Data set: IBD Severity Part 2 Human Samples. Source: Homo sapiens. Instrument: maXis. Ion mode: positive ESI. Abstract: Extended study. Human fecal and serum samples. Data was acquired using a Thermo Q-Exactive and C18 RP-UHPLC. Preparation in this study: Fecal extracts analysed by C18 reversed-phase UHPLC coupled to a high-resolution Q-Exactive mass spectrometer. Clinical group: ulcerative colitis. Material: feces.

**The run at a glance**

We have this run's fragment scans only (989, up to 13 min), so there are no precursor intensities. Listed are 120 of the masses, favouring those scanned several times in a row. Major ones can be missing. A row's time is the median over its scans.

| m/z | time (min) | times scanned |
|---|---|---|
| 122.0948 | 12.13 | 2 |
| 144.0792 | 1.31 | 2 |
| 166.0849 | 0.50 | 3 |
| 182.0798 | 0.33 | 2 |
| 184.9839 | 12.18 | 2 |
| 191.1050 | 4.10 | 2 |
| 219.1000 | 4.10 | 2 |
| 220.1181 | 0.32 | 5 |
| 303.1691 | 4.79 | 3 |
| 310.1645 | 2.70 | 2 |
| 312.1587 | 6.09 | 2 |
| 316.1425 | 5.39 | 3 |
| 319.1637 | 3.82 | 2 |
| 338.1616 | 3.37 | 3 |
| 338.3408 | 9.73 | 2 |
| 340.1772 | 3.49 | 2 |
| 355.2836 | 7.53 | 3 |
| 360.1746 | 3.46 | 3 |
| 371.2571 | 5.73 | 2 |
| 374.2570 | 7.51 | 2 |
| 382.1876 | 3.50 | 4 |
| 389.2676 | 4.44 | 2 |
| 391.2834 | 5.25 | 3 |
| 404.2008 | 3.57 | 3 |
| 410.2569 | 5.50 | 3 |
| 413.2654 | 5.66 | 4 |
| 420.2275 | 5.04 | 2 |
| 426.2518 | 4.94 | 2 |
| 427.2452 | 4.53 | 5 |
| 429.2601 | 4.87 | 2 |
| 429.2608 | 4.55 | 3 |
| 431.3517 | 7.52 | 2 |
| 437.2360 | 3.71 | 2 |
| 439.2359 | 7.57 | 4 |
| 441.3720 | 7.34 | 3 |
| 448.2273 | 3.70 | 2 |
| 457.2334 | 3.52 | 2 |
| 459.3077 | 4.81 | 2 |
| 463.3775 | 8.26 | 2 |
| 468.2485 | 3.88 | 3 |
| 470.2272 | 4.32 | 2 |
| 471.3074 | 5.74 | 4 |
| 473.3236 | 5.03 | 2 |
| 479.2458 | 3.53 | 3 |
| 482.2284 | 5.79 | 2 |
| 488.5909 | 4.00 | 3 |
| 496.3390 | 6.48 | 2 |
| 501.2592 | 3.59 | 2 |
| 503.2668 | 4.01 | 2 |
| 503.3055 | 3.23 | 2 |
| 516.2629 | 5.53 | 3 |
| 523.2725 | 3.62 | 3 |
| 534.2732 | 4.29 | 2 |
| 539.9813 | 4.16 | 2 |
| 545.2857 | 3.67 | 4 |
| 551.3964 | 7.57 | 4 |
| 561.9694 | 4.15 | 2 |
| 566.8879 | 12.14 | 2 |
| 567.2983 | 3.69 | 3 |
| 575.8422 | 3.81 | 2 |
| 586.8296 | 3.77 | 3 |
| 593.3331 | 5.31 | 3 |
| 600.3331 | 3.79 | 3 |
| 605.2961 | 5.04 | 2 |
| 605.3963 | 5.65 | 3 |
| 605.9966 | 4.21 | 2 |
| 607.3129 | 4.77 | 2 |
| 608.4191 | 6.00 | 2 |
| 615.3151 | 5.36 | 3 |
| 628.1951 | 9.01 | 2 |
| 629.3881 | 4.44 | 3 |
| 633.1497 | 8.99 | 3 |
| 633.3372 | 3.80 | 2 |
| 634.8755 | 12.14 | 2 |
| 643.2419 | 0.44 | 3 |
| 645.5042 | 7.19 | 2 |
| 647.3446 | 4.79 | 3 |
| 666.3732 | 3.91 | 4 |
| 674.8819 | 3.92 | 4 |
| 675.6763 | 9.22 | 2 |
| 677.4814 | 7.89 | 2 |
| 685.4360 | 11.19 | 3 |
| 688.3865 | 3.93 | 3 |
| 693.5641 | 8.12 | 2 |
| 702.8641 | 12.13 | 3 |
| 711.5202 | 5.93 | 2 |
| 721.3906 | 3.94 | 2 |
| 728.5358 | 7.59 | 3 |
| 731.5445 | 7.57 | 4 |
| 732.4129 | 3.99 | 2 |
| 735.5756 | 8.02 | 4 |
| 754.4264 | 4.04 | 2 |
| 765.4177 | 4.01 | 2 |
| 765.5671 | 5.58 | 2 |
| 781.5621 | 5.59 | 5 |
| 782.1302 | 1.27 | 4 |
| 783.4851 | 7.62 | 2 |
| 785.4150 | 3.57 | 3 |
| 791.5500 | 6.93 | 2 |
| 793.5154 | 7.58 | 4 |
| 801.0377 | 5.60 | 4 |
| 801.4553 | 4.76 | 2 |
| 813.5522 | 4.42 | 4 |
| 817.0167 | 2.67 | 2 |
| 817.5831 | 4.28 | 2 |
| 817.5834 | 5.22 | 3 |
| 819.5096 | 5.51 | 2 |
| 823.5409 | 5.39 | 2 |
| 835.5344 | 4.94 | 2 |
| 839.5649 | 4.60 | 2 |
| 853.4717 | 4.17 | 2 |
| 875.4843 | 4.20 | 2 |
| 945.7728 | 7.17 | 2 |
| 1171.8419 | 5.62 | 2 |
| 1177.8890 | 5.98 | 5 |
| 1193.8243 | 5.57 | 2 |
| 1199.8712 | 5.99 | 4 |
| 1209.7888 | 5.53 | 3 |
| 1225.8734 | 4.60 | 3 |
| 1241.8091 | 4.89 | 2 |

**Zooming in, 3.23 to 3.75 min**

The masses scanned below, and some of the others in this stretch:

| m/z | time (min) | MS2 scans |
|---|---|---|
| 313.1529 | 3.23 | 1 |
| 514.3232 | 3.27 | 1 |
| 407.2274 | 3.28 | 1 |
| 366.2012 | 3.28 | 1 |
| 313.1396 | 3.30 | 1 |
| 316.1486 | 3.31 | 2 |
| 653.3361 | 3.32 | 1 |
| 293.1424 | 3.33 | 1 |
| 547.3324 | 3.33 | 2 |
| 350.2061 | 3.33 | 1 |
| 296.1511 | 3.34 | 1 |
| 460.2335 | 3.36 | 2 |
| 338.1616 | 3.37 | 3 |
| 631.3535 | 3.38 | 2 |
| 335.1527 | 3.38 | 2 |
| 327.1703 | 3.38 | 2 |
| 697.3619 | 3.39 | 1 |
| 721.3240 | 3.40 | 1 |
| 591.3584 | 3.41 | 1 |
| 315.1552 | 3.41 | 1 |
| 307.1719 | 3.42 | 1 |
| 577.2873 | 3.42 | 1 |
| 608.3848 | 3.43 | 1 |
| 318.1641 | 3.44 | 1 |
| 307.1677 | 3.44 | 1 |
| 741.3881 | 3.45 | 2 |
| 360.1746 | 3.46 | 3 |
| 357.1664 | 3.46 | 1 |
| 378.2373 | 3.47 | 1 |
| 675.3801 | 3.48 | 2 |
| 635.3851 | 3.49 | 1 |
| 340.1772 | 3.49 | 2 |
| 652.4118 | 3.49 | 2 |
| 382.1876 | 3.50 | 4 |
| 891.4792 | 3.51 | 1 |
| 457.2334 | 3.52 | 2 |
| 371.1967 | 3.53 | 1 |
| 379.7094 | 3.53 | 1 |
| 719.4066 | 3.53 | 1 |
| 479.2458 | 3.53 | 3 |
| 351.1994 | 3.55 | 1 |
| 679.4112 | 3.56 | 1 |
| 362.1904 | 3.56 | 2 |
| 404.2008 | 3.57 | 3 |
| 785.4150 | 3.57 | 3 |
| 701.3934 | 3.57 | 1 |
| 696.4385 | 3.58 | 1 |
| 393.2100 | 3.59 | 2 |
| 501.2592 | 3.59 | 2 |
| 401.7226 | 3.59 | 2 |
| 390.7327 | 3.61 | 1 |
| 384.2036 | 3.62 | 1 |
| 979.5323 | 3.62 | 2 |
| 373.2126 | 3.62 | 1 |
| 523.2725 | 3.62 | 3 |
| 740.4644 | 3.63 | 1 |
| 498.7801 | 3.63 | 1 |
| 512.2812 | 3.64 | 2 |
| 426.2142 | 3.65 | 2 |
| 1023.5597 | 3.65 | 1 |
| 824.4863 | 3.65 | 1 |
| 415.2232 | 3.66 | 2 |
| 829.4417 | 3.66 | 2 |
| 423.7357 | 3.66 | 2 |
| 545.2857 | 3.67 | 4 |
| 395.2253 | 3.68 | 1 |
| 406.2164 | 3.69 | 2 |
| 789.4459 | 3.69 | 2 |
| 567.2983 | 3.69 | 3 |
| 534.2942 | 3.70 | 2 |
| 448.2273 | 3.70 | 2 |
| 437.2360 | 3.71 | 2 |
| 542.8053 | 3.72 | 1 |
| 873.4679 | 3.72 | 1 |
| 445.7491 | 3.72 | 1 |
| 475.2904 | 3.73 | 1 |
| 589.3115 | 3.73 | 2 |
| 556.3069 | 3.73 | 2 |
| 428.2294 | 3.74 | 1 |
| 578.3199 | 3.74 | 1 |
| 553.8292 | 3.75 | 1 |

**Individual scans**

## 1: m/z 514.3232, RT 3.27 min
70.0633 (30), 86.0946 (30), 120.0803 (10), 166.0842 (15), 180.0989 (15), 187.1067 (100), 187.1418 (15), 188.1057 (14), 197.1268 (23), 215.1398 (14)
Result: Tentative composition C24H44N5O7+.
Peak formulas, by exact mass:
70.0633 = C4H8N+
86.0946 = C5H12N+
120.0803 = C8H10N+
166.0842 = C9H12NO2+
187.1067 = C8H15N2O3+
187.1418 = C9H19N2O2+
188.1057 = C12H14NO+
197.1268 = C10H17N2O2+

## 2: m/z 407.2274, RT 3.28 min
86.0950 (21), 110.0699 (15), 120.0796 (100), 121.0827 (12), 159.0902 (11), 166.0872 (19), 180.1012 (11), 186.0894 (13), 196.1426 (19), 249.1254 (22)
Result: Tentative composition C20H31N4O5+. This ion alone may not settle the call.
Peak formulas, by exact mass:
86.0950 = C5H12N+
110.0699 = C5H8N3+
120.0796 = C8H10N+
159.0902 = C10H11N2+
180.1012 = C10H14NO2+
186.0894 = C12H12NO+
196.1426 = C10H18N3O+
249.1254 = C18H17O+

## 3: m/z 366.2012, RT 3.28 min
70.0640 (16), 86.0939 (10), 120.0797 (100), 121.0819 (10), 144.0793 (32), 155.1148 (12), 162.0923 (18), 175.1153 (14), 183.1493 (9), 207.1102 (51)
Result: Likely formula C18H27N3O5 ([M+H]+, ion C18H28N3O5+). A better scan would help confirm this.
Peak formulas, by exact mass:
70.0640 = C4H8N+
120.0797 = C8H10N+
144.0793 = C10H10N+
207.1102 = C11H15N2O2+
Structure candidates for C18H27N3O5 [M+H]+, most likely first:
Ser-Phe-Leu, CC(C)CC(NC(=O)C(Cc1ccccc1)NC(=O)C(N)CO)C(=O)O (0.20)
Ser-Phe-Ile, CCC(C)C(NC(=O)C(Cc1ccccc1)NC(=O)C(N)CO)C(=O)O (0.14)
other (0.66)

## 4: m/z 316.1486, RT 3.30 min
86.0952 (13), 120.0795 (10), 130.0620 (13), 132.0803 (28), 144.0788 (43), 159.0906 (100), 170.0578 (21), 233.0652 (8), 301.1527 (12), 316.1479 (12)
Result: By mass alone: 132.0803 C9H10N+, 86.0952 C5H12N+. No confident formula. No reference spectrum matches.

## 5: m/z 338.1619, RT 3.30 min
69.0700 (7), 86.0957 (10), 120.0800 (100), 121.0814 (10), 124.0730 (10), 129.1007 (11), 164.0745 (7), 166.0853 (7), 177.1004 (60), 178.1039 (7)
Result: By mass alone: 120.0800 C8H10N+, 86.0957 C5H12N+, 69.0700 C5H9+. No confident formula. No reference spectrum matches.

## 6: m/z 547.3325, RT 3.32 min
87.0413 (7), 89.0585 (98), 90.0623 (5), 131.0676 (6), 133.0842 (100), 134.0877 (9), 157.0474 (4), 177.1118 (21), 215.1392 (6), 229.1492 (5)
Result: [M+H]+ of C24H50O13, probably dodecaethylene glycol, OCCOCCOCCOCCOCCOCCOCCOCCOCCOCCOCCOCCO.
Peak formulas, by exact mass:
89.0585 = C4H9O2+ from *CCOCCO
133.0842 = C6H13O3+ from *CCOCCOCCO
157.0474 = C7H9O4+
177.1118 = C8H17O4+ from *CCOCCOCCOCCO
215.1392 = C15H19O+
Structure candidates for C24H50O13 [M+H]+, most likely first:
dodecaethylene glycol, OCCOCCOCCOCCOCCOCCOCCOCCOCCOCCOCCOCCO (0.80)
other (0.20)

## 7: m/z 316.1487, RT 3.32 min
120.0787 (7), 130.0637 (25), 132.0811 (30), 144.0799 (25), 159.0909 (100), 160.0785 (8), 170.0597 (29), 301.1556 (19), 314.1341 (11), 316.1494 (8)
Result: Formula candidates: C13H22N3O6+ 0.66. The first would be C13H21N3O6 as [M+H]+. If C13H22N3O6+: fragment formulas: 170.0597 C11H8NO+, 159.0909 C10H11N2+, 144.0799 C10H10N+, 130.0637 C9H8N+, 120.0787 C8H10N+. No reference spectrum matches.

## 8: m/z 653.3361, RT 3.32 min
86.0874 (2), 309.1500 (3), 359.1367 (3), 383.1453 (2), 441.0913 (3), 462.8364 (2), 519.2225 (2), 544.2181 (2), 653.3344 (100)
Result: Tentative composition C28H54NaO15+. This ion alone may not settle the call.

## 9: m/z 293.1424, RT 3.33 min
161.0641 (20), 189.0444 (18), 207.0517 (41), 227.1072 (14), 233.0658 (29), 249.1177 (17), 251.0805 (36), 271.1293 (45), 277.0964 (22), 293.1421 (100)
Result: Reads as calcium adduct ion (CaC15H25O3+).

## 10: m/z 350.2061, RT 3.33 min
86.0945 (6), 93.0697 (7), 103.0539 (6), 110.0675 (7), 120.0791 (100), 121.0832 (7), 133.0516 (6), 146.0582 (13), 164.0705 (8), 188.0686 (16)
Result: [M+H]+ of C18H27N3O4; a weak lead is Ala-Phe-Leu, CC(C)CC(NC(=O)C(Cc1ccccc1)NC(=O)C(C)N)C(=O)O or something close to it.
Peak formulas, by exact mass:
86.0945 = C5H12N+
93.0697 = C7H9+
103.0539 = C8H7+
120.0791 = C8H10N+
146.0582 = C9H8NO+
164.0705 = C9H10NO2+
188.0686 = C11H10NO2+

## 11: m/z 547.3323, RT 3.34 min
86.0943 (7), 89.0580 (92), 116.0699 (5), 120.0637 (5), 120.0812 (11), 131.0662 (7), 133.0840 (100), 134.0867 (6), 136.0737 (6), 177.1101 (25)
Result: By mass alone: 120.0637 C4H10NO3+, 116.0699 C5H10NO2+, 89.0580 C4H9O2+, 86.0943 C5H12N+. No confident formula. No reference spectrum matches.

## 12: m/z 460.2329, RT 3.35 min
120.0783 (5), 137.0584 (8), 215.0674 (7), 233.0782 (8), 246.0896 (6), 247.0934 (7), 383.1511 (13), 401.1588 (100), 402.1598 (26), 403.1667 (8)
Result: Tentative composition C25H34NO7+. The call may need more than this one scan.
Peak formulas, by exact mass:
137.0584 = C8H9O2+
215.0674 = C13H11O3+
233.0782 = C13H13O4+
246.0896 = C17H12NO+
247.0934 = C14H15O4+
401.1588 = C22H25O7+

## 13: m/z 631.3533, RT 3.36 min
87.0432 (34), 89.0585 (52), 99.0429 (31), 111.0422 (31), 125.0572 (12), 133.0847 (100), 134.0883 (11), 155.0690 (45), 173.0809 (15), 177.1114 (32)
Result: Likely formula C28H54O15 ([M+H]+, ion C28H55O15+).
Peak formulas, by exact mass:
87.0432 = C4H7O2+
89.0585 = C4H9O2+
99.0429 = C5H7O2+
111.0422 = C6H7O2+
125.0572 = C7H9O2+
133.0847 = C6H13O3+
155.0690 = C8H11O3+
173.0809 = C8H13O4+
177.1114 = C8H17O4+
Structure candidates for C28H54O15 [M+H]+, most likely first:
OCCOCCOCCOCCOCCOCCOC1COC2C(OCCOCCOCCOCCOCCO)COC12 (in silico) (0.05)
O=C(O)CCCCC(=O)OCCOCCOCCOCCOCCOCCOCCOCCOCCOCCOCCO (0.04)
O=C(CCCCC(=O)OCCOCCOCCOCCOCCOCCO)OCCOCCOCCOCCOCCO (in silico) (0.03)
other (0.88)

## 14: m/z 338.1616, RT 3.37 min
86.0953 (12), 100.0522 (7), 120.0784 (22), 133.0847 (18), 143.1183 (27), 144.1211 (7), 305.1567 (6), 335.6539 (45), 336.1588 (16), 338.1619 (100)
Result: By mass alone: 86.0953 C5H12N+. No confident formula. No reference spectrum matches.

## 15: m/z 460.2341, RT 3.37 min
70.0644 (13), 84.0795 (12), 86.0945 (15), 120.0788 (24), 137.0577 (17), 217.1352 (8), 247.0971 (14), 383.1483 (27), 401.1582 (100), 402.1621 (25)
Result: Tentative composition C25H34NO7+. The call may need more than this one scan.
Peak formulas, by exact mass:
137.0577 = C8H9O2+
383.1483 = C22H23O6+
401.1582 = C22H25O7+

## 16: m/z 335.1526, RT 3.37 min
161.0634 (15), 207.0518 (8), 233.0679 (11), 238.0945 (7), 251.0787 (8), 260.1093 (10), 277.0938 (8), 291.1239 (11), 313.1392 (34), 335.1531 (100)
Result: Likely metal adduct ion.

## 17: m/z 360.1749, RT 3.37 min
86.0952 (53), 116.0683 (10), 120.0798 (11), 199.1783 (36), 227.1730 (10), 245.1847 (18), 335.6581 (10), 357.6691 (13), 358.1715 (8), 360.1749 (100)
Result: By mass alone: 120.0798 C8H10N+, 116.0683 C5H10NO2+, 86.0952 C5H12N+. No confident formula. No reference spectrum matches.

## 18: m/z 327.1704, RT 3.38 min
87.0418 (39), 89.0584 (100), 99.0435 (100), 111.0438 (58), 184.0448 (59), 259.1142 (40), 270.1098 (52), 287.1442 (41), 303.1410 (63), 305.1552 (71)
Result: By mass alone: 89.0584 C4H9O2+. No confident formula. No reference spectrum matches.

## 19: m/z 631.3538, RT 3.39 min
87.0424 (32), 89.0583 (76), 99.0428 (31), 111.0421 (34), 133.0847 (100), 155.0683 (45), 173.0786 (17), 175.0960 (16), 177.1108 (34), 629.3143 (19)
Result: Likely formula C28H54O15 ([M+H]+, ion C28H55O15+).
Peak formulas, by exact mass:
87.0424 = C4H7O2+
89.0583 = C4H9O2+
99.0428 = C5H7O2+
111.0421 = C6H7O2+
133.0847 = C6H13O3+
155.0683 = C8H11O3+
173.0786 = C8H13O4+
175.0960 = C8H15O4+
177.1108 = C8H17O4+
Structure candidates for C28H54O15 [M+H]+, most likely first:
OCCOCCOCCOCCOCCOCCOC1COC2C(OCCOCCOCCOCCOCCO)COC12 (in silico) (0.05)
O=C(O)CCCCC(=O)OCCOCCOCCOCCOCCOCCOCCOCCOCCOCCOCCO (0.04)
O=C(CCCCC(=O)OCCOCCOCCOCCOCCOCCO)OCCOCCOCCOCCOCCO (in silico) (0.03)
other (0.88)

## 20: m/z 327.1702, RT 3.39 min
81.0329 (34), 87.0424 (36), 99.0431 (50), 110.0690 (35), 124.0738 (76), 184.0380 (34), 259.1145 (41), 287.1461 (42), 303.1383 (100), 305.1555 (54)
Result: By mass alone: 87.0424 C4H7O2+. No confident formula. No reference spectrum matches.

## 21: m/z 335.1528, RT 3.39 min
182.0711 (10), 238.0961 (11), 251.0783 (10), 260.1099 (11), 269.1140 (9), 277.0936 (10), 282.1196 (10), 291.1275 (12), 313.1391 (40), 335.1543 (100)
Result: No confident formula. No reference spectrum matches.

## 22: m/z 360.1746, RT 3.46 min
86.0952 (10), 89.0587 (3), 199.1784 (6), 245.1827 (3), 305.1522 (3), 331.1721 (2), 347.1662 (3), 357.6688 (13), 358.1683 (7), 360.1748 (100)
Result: By mass alone: 89.0587 C4H9O2+, 86.0952 C5H12N+. No confident formula. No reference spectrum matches.

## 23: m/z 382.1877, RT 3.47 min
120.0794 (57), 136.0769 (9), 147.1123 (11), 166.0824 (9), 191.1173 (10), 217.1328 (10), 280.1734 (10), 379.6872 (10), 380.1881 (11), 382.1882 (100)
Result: No confident formula. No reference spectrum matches.

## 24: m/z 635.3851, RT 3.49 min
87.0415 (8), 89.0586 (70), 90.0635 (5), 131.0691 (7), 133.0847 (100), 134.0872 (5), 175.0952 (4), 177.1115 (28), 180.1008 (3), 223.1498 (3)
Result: [M+H]+ of C28H58O15, probably HO-PEG14-OH, OCCOCCOCCOCCOCCOCCOCCOCCOCCOCCOCCOCCOCCOCCO.
Peak formulas, by exact mass:
89.0586 = C4H9O2+ from *CCOCCO
131.0691 = C6H11O3+
133.0847 = C6H13O3+ from *CCOCCOCCO
177.1115 = C8H17O4+ from *CCOCCOCCOCCO
Structure candidates for C28H58O15 [M+H]+, most likely first:
HO-PEG14-OH, OCCOCCOCCOCCOCCOCCOCCOCCOCCOCCOCCOCCOCCOCCO (0.80)
other (0.20)

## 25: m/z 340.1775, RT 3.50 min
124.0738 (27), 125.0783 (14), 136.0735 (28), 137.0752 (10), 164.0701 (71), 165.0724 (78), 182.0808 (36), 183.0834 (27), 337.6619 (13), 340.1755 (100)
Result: No confident formula. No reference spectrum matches.

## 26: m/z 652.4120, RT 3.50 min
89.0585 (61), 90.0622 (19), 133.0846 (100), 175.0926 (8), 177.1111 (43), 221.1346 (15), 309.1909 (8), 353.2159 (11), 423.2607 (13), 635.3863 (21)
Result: Appears at about the same time as scan 24, and together they fit one molecule, C28H58O15, as [M+H]+ there and [M+NH4]+ here. [M+NH4]+ of C28H58O15, probably HO-PEG14-OH, OCCOCCOCCOCCOCCOCCOCCOCCOCCOCCOCCOCCOCCOCCO.
Peak formulas, by exact mass:
89.0585 = C4H9O2+ from *CCOCCO
133.0846 = C6H13O3+ from *CCOCCOCCO
177.1111 = C8H17O4+ from *CCOCCOCCOCCO
221.1346 = C10H21O5+ from *CCOCCOCCOCCOCCO
353.2159 = C16H33O8+ from *CCOCCOCCOCCOCCOCCOCCOCCO
Structure candidates for C28H58O15 [M+NH4]+, most likely first:
HO-PEG14-OH, OCCOCCOCCOCCOCCOCCOCCOCCOCCOCCOCCOCCOCCOCCO (0.81)
other (0.19)

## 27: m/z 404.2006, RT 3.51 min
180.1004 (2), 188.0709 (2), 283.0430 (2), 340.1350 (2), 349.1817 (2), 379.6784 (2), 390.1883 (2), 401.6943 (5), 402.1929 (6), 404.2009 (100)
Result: No confident formula. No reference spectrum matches.

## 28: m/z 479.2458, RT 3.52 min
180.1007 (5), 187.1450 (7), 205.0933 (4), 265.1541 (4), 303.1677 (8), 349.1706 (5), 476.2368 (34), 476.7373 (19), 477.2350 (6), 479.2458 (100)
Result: No confident formula. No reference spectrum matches.

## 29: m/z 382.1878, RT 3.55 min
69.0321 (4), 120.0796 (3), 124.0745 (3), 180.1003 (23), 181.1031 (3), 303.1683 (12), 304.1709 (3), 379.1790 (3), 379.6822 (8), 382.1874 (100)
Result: By mass alone: 120.0796 C8H10N+. No confident formula. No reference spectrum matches.

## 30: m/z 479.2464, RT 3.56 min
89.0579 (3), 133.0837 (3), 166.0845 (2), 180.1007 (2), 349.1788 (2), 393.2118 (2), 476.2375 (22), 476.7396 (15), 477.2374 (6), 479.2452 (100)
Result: By mass alone: 89.0579 C4H9O2+. No confident formula. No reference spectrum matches.

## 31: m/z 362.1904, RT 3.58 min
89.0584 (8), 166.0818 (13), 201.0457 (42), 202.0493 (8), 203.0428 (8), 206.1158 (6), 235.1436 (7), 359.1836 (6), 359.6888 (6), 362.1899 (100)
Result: By mass alone: 89.0584 C4H9O2+. No confident formula. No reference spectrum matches.

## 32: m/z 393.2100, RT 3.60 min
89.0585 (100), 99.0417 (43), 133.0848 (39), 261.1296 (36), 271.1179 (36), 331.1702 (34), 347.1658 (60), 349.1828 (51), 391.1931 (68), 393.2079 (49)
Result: Losses from the precursor: C2H6O to 347.1658. By mass alone: 89.0585 C4H9O2+. No confident formula. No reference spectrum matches.

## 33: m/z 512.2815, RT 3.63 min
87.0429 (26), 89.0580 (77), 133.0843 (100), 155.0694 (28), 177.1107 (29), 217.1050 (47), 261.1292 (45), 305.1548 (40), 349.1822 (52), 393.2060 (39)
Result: By mass alone: 89.0580 C4H9O2+, 87.0429 C4H7O2+. Formula candidates: C26H42NO9+ 0.12. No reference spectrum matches.

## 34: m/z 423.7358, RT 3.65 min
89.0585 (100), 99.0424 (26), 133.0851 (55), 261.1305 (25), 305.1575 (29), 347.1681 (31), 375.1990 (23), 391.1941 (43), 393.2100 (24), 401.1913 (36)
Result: By mass alone: 89.0585 C4H9O2+. No confident formula. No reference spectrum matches.

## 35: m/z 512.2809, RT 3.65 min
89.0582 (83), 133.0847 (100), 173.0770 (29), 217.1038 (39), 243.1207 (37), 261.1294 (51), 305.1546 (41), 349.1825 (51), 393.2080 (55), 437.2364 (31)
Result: By mass alone: 89.0582 C4H9O2+. No confident formula. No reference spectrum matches.

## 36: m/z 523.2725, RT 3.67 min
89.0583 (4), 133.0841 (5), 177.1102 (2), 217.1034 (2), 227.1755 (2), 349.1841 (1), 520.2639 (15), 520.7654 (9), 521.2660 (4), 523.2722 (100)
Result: By mass alone: 89.0583 C4H9O2+. No confident formula. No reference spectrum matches.

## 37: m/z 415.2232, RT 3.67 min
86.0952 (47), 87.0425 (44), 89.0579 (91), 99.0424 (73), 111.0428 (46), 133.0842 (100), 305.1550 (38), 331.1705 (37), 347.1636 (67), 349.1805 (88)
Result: By mass alone: 89.0579 C4H9O2+, 87.0425 C4H7O2+, 86.0952 C5H12N+. No confident formula. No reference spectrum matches.

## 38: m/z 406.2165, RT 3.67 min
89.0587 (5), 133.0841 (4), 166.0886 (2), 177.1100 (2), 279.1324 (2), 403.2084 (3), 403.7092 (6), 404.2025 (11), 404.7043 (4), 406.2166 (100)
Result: By mass alone: 89.0587 C4H9O2+. No confident formula. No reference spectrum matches.

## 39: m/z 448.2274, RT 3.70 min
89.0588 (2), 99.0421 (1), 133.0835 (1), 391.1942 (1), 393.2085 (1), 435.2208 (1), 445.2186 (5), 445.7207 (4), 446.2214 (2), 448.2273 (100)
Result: By mass alone: 89.0588 C4H9O2+. No confident formula. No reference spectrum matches.

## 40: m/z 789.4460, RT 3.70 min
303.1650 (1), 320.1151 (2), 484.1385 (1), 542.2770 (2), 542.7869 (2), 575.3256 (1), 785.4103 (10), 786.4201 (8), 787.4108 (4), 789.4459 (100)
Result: Tentative composition C34H70NaO18+. A better scan would help confirm this.

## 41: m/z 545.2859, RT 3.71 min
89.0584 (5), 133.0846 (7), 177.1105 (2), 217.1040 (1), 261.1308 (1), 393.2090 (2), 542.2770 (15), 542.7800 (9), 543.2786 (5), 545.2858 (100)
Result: By mass alone: 89.0584 C4H9O2+. No confident formula. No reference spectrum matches.

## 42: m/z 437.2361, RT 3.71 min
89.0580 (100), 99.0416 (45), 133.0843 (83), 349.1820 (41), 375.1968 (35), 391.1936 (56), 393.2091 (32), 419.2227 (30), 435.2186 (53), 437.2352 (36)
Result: Losses from the precursor: H2O to 419.2227, C2H6O to 391.1936. By mass alone: 89.0580 C4H9O2+. No confident formula. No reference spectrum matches.

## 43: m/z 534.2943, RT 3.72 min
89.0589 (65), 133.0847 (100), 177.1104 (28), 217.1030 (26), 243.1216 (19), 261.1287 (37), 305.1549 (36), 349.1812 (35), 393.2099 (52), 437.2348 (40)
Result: By mass alone: 89.0589 C4H9O2+. No confident formula. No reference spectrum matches.

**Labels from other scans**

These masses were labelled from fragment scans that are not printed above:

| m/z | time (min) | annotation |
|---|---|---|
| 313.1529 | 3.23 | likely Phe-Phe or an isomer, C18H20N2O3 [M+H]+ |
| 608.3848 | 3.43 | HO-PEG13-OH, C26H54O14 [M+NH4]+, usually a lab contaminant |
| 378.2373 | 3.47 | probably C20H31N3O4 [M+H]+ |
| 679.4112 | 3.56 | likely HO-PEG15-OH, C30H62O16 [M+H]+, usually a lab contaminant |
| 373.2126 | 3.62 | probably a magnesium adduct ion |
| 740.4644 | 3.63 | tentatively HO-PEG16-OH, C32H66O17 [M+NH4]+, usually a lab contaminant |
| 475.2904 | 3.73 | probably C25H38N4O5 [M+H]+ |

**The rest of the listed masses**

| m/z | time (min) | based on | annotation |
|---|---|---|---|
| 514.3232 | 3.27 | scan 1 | tentatively C24H44N5O7+ |
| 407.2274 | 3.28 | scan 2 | tentatively C20H31N4O5+ |
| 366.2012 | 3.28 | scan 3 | probably C18H27N3O5 [M+H]+ |
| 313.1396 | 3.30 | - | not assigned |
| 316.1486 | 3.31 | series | probably a PEG-type polymer or detergent, one of a series 44.026 Da apart in neutral mass |
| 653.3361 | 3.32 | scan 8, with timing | probably [M+Na]+ of the molecule that gives 631.3535 (C28H54O15) |
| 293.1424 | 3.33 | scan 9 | probably a calcium adduct ion |
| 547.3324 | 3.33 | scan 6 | likely dodecaethylene glycol, C24H50O13 [M+H]+, usually a lab contaminant |
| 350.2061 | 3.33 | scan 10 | tentatively Ala-Phe-Leu or an isomer, C18H27N3O4 [M+H]+ |
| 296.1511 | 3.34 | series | probably a PEG-type polymer or detergent, one of a series 44.026 Da apart in neutral mass |
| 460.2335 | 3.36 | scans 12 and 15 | tentatively C25H34NO7+ |
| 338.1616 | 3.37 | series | probably a PEG-type polymer or detergent, one of a series 44.026 Da apart in neutral mass |
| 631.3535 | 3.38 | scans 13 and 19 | probably C28H54O15 [M+H]+ |
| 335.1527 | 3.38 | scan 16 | probably a metal adduct ion |
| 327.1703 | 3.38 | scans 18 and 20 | not assigned |
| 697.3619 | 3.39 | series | probably a PEG-type polymer or detergent, one of a series 44.026 Da apart in neutral mass |
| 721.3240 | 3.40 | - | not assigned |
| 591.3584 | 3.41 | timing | probably [M+H]+ of the molecule that gives 608.3848 (HO-PEG13-OH), usually a lab contaminant |
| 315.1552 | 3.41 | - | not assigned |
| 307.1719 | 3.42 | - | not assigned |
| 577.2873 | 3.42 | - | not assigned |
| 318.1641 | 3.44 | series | probably a PEG-type polymer or detergent, one of a series 44.026 Da apart in neutral mass |
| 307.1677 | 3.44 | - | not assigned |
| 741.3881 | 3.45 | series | probably a PEG-type polymer or detergent, one of a series 44.026 Da apart in neutral mass |
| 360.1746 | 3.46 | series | probably a PEG-type polymer or detergent, one of a series 44.026 Da apart in neutral mass |
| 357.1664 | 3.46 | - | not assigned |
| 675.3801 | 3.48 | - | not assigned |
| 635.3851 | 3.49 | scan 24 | likely HO-PEG14-OH, C28H58O15 [M+H]+, usually a lab contaminant |
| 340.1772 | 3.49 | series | probably a PEG-type polymer or detergent, one of a series 44.026 Da apart in neutral mass |
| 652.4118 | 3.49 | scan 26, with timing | probably [M+NH4]+ of the molecule that gives 635.3851 (likely HO-PEG14-OH), usually a lab contaminant |
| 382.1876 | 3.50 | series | probably a PEG-type polymer or detergent, one of a series 44.026 Da apart in neutral mass |
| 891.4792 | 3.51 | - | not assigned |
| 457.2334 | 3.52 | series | probably a PEG-type polymer or detergent, one of a series 44.026 Da apart in neutral mass |
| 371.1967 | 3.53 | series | probably a PEG-type polymer or detergent, one of a series 44.026 Da apart in neutral mass |
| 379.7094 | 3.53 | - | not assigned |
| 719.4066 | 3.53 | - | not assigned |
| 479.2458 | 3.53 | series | probably a PEG-type polymer or detergent, one of a series 44.026 Da apart in neutral mass |
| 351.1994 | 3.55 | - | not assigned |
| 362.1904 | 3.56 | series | probably a PEG-type polymer or detergent, one of a series 44.026 Da apart in neutral mass |
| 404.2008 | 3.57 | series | probably a PEG-type polymer or detergent, one of a series 44.026 Da apart in neutral mass |
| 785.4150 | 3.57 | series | probably a PEG-type polymer or detergent, one of a series 44.026 Da apart in neutral mass |
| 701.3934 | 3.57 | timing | probably [M+Na]+ of the molecule that gives 679.4112 (likely HO-PEG15-OH), usually a lab contaminant |
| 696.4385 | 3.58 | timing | probably [M+NH4]+ of the molecule that gives 679.4112 (likely HO-PEG15-OH), usually a lab contaminant |
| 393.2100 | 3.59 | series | probably a PEG-type polymer or detergent, one of a series 44.026 Da apart in neutral mass |
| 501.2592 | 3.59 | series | probably a PEG-type polymer or detergent, one of a series 44.026 Da apart in neutral mass |
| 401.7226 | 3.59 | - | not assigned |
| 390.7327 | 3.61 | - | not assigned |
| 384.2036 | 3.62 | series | probably a PEG-type polymer or detergent, one of a series 44.026 Da apart in neutral mass |
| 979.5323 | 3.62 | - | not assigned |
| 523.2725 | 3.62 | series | probably a PEG-type polymer or detergent, one of a series 44.026 Da apart in neutral mass |
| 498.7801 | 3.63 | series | probably a PEG-type polymer or detergent, one of a series 44.026 Da apart in neutral mass |
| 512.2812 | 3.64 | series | probably a PEG-type polymer or detergent, one of a series 44.026 Da apart in neutral mass |
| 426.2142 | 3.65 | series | probably a PEG-type polymer or detergent, one of a series 44.026 Da apart in neutral mass |
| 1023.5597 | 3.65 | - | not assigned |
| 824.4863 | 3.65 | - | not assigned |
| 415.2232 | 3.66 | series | probably a PEG-type polymer or detergent, one of a series 44.026 Da apart in neutral mass |
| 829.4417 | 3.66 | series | probably a PEG-type polymer or detergent, one of a series 44.026 Da apart in neutral mass |
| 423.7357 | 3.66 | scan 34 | not assigned |
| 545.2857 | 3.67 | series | probably a PEG-type polymer or detergent, one of a series 44.026 Da apart in neutral mass |
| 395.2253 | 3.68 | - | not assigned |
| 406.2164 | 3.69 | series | probably a PEG-type polymer or detergent, one of a series 44.026 Da apart in neutral mass |
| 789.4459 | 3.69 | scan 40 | tentatively C34H70NaO18+ |
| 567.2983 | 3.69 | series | probably a PEG-type polymer or detergent, one of a series 44.026 Da apart in neutral mass |
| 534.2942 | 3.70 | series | probably a PEG-type polymer or detergent, one of a series 44.026 Da apart in neutral mass |
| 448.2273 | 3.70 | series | probably a PEG-type polymer or detergent, one of a series 44.026 Da apart in neutral mass |
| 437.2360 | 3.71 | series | probably a PEG-type polymer or detergent, one of a series 44.026 Da apart in neutral mass |
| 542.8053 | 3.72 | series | probably a PEG-type polymer or detergent, one of a series 44.026 Da apart in neutral mass |
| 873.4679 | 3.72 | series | probably a PEG-type polymer or detergent, one of a series 44.026 Da apart in neutral mass |
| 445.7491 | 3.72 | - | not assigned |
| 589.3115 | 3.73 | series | probably a PEG-type polymer or detergent, one of a series 44.026 Da apart in neutral mass |
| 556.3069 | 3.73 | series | probably a PEG-type polymer or detergent, one of a series 44.026 Da apart in neutral mass |
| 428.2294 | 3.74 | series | probably a PEG-type polymer or detergent, one of a series 44.026 Da apart in neutral mass |
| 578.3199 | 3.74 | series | probably a PEG-type polymer or detergent, one of a series 44.026 Da apart in neutral mass |
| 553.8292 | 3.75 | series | probably a PEG-type polymer or detergent, one of a series 44.026 Da apart in neutral mass |

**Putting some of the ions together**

- At 3.38 min, 2 masses probably come from one molecule, C28H54O15: 631.3535 [M+H]+ and 653.3361 [M+Na]+.
- At 3.43 min, 2 masses probably come from one molecule, HO-PEG13-OH (C26H54O14), usually a lab contaminant: 608.3848 [M+NH4]+ and 591.3584 [M+H]+.
- At 3.49 min, 2 masses probably come from one molecule, likely HO-PEG14-OH (C28H58O15), usually a lab contaminant: 635.3851 [M+H]+ and 652.4118 [M+NH4]+.
- At 3.56 min, 3 masses probably come from one molecule, likely HO-PEG15-OH (C30H62O16), usually a lab contaminant: 679.4112 [M+H]+, 701.3934 [M+Na]+ and 696.4385 [M+NH4]+.